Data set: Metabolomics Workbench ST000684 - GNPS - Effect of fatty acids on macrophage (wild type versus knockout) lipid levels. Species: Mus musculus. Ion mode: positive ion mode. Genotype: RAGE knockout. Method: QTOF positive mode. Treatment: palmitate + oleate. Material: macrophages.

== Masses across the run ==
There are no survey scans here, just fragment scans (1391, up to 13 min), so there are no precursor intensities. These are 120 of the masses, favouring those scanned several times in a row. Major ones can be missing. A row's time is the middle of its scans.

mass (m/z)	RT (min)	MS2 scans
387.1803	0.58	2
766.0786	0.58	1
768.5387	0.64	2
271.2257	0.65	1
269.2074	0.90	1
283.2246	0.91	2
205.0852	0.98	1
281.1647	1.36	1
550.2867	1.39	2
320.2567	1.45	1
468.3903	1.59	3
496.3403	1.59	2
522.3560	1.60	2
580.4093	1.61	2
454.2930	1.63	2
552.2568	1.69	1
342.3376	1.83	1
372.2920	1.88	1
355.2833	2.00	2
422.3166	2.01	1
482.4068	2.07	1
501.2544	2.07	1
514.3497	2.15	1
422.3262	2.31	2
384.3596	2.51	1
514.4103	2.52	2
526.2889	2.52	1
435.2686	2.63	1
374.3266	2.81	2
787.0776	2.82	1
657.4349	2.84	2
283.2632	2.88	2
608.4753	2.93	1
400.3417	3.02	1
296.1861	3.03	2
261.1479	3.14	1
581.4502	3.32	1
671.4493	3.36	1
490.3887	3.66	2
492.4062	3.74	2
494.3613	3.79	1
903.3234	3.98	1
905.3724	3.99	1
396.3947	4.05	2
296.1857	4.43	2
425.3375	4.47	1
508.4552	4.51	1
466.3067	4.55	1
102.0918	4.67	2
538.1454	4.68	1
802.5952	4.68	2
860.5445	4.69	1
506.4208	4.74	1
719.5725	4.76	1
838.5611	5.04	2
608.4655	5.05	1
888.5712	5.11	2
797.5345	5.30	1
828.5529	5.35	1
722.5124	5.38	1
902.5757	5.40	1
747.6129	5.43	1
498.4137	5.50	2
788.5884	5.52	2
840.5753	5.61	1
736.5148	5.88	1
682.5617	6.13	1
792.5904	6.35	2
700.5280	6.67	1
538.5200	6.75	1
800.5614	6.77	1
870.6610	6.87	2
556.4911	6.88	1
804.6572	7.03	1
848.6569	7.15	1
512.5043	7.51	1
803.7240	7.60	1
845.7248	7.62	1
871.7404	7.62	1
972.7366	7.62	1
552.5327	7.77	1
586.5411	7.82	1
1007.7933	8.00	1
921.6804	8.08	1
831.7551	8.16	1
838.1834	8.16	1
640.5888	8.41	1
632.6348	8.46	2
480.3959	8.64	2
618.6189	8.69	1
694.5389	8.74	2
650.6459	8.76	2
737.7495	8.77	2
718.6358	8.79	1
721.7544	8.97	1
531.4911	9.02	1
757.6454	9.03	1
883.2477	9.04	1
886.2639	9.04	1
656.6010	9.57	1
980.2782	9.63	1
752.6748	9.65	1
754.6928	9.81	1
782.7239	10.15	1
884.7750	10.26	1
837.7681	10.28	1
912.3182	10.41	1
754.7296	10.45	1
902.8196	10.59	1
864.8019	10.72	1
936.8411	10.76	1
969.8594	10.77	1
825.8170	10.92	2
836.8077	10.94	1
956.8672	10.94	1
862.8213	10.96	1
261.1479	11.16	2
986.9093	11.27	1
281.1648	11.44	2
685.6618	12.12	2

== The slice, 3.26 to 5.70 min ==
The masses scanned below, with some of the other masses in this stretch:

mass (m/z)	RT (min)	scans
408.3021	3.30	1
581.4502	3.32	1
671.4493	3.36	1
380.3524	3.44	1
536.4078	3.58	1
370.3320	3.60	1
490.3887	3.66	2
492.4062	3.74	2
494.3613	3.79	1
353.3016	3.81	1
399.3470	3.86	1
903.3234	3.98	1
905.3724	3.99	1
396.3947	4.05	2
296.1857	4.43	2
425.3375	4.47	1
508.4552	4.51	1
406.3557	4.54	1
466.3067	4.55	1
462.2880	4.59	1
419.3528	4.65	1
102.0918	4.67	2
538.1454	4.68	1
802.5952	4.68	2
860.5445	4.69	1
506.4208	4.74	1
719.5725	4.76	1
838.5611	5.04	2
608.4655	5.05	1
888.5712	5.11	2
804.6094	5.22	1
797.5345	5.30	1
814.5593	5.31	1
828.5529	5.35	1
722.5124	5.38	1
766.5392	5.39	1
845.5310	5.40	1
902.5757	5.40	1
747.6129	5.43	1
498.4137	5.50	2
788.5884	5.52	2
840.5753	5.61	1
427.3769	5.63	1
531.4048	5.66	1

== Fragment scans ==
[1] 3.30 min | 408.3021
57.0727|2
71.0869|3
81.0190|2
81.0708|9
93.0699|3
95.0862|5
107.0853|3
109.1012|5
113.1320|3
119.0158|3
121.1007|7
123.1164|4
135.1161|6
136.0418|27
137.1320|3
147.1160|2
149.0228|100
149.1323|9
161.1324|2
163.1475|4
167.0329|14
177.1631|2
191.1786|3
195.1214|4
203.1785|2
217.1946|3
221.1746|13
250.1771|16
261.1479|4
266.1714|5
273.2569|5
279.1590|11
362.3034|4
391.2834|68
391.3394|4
Low-mass fragments fit 149.1323 C11H17+, 135.1161 C10H15+, 121.1007 C9H13+, 109.1012 C8H13+, 95.0862 C7H11+. No formula scored well. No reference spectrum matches.

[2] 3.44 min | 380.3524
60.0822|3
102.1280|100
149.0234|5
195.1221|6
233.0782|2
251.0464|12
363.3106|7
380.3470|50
Best ion formula, uncertain: C24H46NO2+.
Peaks:
- 102.1280 = C6H16N+

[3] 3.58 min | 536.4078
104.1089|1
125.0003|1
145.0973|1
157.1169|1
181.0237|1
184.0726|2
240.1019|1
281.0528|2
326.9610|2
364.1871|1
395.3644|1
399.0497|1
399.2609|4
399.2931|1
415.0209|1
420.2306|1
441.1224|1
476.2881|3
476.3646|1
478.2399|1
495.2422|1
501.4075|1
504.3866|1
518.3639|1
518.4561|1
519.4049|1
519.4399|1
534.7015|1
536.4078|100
Best ion formula, uncertain: C28H59NO6P+.

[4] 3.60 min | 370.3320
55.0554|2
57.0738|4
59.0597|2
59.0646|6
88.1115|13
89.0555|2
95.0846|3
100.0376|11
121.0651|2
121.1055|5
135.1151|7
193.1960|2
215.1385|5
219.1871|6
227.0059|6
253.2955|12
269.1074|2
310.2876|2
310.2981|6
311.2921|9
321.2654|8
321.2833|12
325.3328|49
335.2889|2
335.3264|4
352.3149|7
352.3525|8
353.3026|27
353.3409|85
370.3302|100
Best ion formula, uncertain: C22H44NO3+.

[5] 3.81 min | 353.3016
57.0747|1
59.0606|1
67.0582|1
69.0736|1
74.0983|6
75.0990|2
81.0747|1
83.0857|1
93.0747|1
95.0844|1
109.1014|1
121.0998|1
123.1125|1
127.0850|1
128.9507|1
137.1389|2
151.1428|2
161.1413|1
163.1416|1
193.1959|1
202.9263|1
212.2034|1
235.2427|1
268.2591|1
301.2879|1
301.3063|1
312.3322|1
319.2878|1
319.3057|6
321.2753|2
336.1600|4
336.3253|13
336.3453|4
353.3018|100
Losses from the precursor: CH4O to 321.2753. Low-mass fragments fit 109.1014 C8H13+, 83.0857 C6H11+, 59.0606 C2H7N2+. No formula scored well. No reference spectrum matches.

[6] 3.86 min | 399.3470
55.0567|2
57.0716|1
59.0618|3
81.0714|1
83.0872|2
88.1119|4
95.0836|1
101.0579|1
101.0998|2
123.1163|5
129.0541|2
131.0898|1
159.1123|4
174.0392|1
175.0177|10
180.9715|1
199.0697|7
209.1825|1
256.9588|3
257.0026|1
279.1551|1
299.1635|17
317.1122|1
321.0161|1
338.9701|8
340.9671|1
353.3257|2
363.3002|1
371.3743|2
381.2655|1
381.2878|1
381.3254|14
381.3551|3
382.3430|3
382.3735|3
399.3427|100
Low-mass fragments fit 123.1163 C9H15+, 88.1119 C5H14N+. No formula scored well. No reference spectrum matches.

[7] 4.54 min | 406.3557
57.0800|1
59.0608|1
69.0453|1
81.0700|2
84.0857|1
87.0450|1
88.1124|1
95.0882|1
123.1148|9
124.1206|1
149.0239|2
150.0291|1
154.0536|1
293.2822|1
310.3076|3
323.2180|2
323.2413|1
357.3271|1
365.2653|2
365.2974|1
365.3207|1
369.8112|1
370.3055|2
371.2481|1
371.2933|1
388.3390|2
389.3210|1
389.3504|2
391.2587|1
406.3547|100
Low-mass fragments fit 88.1124 C5H14N+, 81.0700 C6H9+, 69.0453 C3H5N2+, 59.0608 C2H7N2+. No formula scored well. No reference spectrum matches.

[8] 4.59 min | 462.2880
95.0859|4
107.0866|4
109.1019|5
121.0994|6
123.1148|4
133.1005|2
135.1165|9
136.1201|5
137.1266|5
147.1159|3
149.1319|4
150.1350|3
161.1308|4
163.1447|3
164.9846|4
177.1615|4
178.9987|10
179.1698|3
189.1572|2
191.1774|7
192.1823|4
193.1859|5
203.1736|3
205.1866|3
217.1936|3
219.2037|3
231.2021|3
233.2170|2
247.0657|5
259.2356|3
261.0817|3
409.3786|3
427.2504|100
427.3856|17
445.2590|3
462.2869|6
Losses from the precursor: H2O + NH3 to 427.2504. Low-mass fragments fit 135.1165 C10H15+, 109.1019 C8H13+. No formula scored well. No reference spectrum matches.

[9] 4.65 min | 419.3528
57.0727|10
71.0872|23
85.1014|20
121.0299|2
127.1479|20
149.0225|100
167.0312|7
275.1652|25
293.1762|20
Best ion formula, uncertain: C27H47O3+. This spectrum alone may not be enough to confirm it.

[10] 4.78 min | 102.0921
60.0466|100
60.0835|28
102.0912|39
Best ion formula, uncertain: C5H12NO+.

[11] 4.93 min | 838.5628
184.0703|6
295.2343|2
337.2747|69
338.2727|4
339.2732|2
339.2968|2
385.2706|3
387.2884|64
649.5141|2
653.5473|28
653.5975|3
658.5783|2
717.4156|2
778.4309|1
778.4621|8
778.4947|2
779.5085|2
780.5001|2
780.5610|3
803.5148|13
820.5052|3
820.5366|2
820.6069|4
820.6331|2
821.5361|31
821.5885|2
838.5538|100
Level 3: PS 40:5 | C46H80NO10P | [M+H]+.
Peaks:
- 337.2747 = C21H37O3+
- 385.2706 = C18H42O6P+
- 387.2884 = C25H39O3+
- 821.5361 = C46H78O10P+
- 838.5538 = precursor

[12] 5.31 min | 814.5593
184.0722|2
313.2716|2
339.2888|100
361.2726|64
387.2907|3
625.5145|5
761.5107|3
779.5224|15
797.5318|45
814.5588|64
C44H81NO10P+; most likely C44H77O10P as [M+NH4]+. No structure assigned.
Peaks:
- 339.2888 = C21H39O3+
- 361.2726 = C23H37O3+
- 625.5145 = C34H74O7P+
- 779.5224 = C44H76O9P+
- 797.5318 = C44H78O10P+
- 814.5588 = precursor

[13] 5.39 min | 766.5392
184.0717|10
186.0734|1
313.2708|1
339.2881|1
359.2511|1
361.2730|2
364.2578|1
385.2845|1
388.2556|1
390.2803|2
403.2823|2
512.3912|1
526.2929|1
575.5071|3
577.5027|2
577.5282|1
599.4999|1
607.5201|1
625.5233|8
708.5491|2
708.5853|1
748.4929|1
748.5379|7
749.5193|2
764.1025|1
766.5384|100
Composition C43H77NO8P+; not identified further.

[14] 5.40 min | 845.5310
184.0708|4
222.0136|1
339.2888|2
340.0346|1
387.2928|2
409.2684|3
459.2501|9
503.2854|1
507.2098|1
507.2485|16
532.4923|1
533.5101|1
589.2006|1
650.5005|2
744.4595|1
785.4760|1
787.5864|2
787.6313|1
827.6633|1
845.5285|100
Best ion formula, uncertain: C46H79NaO10P+.
Peaks:
- 339.2888 = C21H39O3+
- 533.5101 = C39H65+
- 785.4760 = C43H71NaO9P+
- 845.5285 = precursor

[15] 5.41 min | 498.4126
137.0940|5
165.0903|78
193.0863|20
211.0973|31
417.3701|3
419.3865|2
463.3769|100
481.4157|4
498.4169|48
C29H56NO5+; most likely C29H52O5 as [M+NH4]+. No structure assigned.
Peaks:
- 165.0903 = C10H13O2+
- 193.0863 = C11H13O3+
- 211.0973 = C11H15O4+
- 463.3769 = C29H51O4+
- 498.4169 = precursor

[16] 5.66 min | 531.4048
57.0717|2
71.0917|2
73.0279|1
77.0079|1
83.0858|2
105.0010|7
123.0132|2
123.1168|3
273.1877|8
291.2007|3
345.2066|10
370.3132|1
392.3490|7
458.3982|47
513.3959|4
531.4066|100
Best ion formula, uncertain: C33H55O5+. This spectrum alone may not be enough to confirm it.

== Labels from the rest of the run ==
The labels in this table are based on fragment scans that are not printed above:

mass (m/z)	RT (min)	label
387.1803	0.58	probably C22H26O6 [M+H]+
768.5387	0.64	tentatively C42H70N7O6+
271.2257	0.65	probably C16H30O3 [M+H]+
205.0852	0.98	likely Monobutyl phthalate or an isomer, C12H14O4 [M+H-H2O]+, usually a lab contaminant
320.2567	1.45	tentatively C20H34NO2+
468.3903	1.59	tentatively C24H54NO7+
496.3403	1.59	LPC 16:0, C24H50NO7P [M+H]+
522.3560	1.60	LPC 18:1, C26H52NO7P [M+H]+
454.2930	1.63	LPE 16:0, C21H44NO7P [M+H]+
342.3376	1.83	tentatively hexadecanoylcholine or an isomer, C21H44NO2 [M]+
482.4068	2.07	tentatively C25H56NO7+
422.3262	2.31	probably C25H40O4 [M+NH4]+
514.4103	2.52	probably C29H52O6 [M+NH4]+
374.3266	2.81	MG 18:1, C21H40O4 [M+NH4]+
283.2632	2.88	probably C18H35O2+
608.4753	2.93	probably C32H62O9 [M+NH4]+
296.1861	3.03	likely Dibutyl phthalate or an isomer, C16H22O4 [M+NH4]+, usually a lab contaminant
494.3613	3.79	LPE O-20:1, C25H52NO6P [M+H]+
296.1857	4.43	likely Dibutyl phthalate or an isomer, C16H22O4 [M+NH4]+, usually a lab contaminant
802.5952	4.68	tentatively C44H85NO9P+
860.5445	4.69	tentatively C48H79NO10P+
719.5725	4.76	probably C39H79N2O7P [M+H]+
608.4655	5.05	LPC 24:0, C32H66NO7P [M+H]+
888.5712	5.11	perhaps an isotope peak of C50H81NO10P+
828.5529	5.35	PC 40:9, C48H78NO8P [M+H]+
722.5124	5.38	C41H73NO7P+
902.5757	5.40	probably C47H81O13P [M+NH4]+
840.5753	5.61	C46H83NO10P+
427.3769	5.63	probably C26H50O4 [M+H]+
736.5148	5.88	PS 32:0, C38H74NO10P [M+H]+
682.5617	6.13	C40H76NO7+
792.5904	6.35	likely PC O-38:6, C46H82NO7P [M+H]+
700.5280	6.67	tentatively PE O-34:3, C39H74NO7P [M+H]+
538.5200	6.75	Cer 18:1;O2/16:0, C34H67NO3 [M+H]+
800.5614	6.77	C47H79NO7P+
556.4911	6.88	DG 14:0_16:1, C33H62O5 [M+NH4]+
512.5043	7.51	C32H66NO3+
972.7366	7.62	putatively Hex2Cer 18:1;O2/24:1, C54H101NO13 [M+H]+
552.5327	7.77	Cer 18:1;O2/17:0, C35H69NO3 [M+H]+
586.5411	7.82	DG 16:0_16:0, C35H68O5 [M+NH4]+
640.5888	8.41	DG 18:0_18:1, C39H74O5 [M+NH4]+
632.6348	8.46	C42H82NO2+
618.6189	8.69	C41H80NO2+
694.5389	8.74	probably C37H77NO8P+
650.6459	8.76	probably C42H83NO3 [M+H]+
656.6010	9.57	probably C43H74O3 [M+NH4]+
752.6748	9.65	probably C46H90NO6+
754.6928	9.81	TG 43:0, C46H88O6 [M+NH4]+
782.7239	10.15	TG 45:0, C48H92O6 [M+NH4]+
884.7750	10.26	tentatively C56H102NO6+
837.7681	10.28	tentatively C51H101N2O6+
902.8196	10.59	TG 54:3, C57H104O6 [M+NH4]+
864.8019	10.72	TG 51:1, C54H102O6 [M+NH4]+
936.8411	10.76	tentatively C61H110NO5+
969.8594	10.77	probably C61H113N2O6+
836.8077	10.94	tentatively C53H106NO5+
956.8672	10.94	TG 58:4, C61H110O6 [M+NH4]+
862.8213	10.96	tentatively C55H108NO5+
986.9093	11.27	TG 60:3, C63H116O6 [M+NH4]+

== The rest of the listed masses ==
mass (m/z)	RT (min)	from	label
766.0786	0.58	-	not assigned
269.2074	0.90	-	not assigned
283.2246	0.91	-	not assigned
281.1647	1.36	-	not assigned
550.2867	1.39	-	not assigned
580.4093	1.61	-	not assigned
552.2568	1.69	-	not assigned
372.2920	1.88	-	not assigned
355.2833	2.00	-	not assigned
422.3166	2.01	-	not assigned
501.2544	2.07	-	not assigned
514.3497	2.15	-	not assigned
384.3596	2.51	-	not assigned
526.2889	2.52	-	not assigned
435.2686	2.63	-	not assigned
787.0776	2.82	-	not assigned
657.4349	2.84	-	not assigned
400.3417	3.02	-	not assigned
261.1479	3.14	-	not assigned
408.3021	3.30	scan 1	not assigned
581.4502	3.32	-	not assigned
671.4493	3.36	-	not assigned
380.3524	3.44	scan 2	tentatively C24H46NO2+
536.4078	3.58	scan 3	tentatively C28H59NO6P+
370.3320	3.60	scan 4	tentatively C22H44NO3+
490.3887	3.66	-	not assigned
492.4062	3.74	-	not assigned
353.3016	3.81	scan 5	not assigned
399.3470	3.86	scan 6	not assigned
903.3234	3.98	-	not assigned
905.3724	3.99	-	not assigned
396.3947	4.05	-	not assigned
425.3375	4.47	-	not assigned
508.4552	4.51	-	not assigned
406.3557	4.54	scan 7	not assigned
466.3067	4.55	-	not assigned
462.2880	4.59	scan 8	not assigned
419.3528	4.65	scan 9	tentatively C27H47O3+
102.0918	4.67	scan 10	tentatively C5H12NO+
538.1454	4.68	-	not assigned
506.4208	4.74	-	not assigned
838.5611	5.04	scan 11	PS 40:5, C46H80NO10P [M+H]+
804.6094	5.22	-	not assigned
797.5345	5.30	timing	probably [M+H]+ of the molecule that gives 814.5593 (C44H77O10P)
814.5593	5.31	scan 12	probably C44H77O10P [M+NH4]+
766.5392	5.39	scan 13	probably C43H77NO8P+
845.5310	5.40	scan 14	tentatively C46H79NaO10P+
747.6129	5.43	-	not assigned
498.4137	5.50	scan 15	probably C29H52O5 [M+NH4]+
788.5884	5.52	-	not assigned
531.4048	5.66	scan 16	tentatively C33H55O5+
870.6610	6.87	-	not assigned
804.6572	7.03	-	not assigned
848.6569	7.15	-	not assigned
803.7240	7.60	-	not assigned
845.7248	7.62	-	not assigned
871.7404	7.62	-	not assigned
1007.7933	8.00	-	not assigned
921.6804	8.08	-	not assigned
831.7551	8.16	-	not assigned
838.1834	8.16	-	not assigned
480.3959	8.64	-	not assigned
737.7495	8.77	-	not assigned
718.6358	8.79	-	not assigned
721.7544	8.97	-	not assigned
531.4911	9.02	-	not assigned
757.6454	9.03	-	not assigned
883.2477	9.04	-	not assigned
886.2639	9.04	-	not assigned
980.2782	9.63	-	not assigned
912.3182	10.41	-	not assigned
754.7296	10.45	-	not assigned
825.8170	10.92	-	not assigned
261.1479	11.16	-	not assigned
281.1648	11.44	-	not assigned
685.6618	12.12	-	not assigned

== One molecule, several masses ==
- At 5.31 min, 2 masses probably come from one molecule, C44H77O10P: 814.5593 [M+NH4]+ and 797.5345 [M+H]+.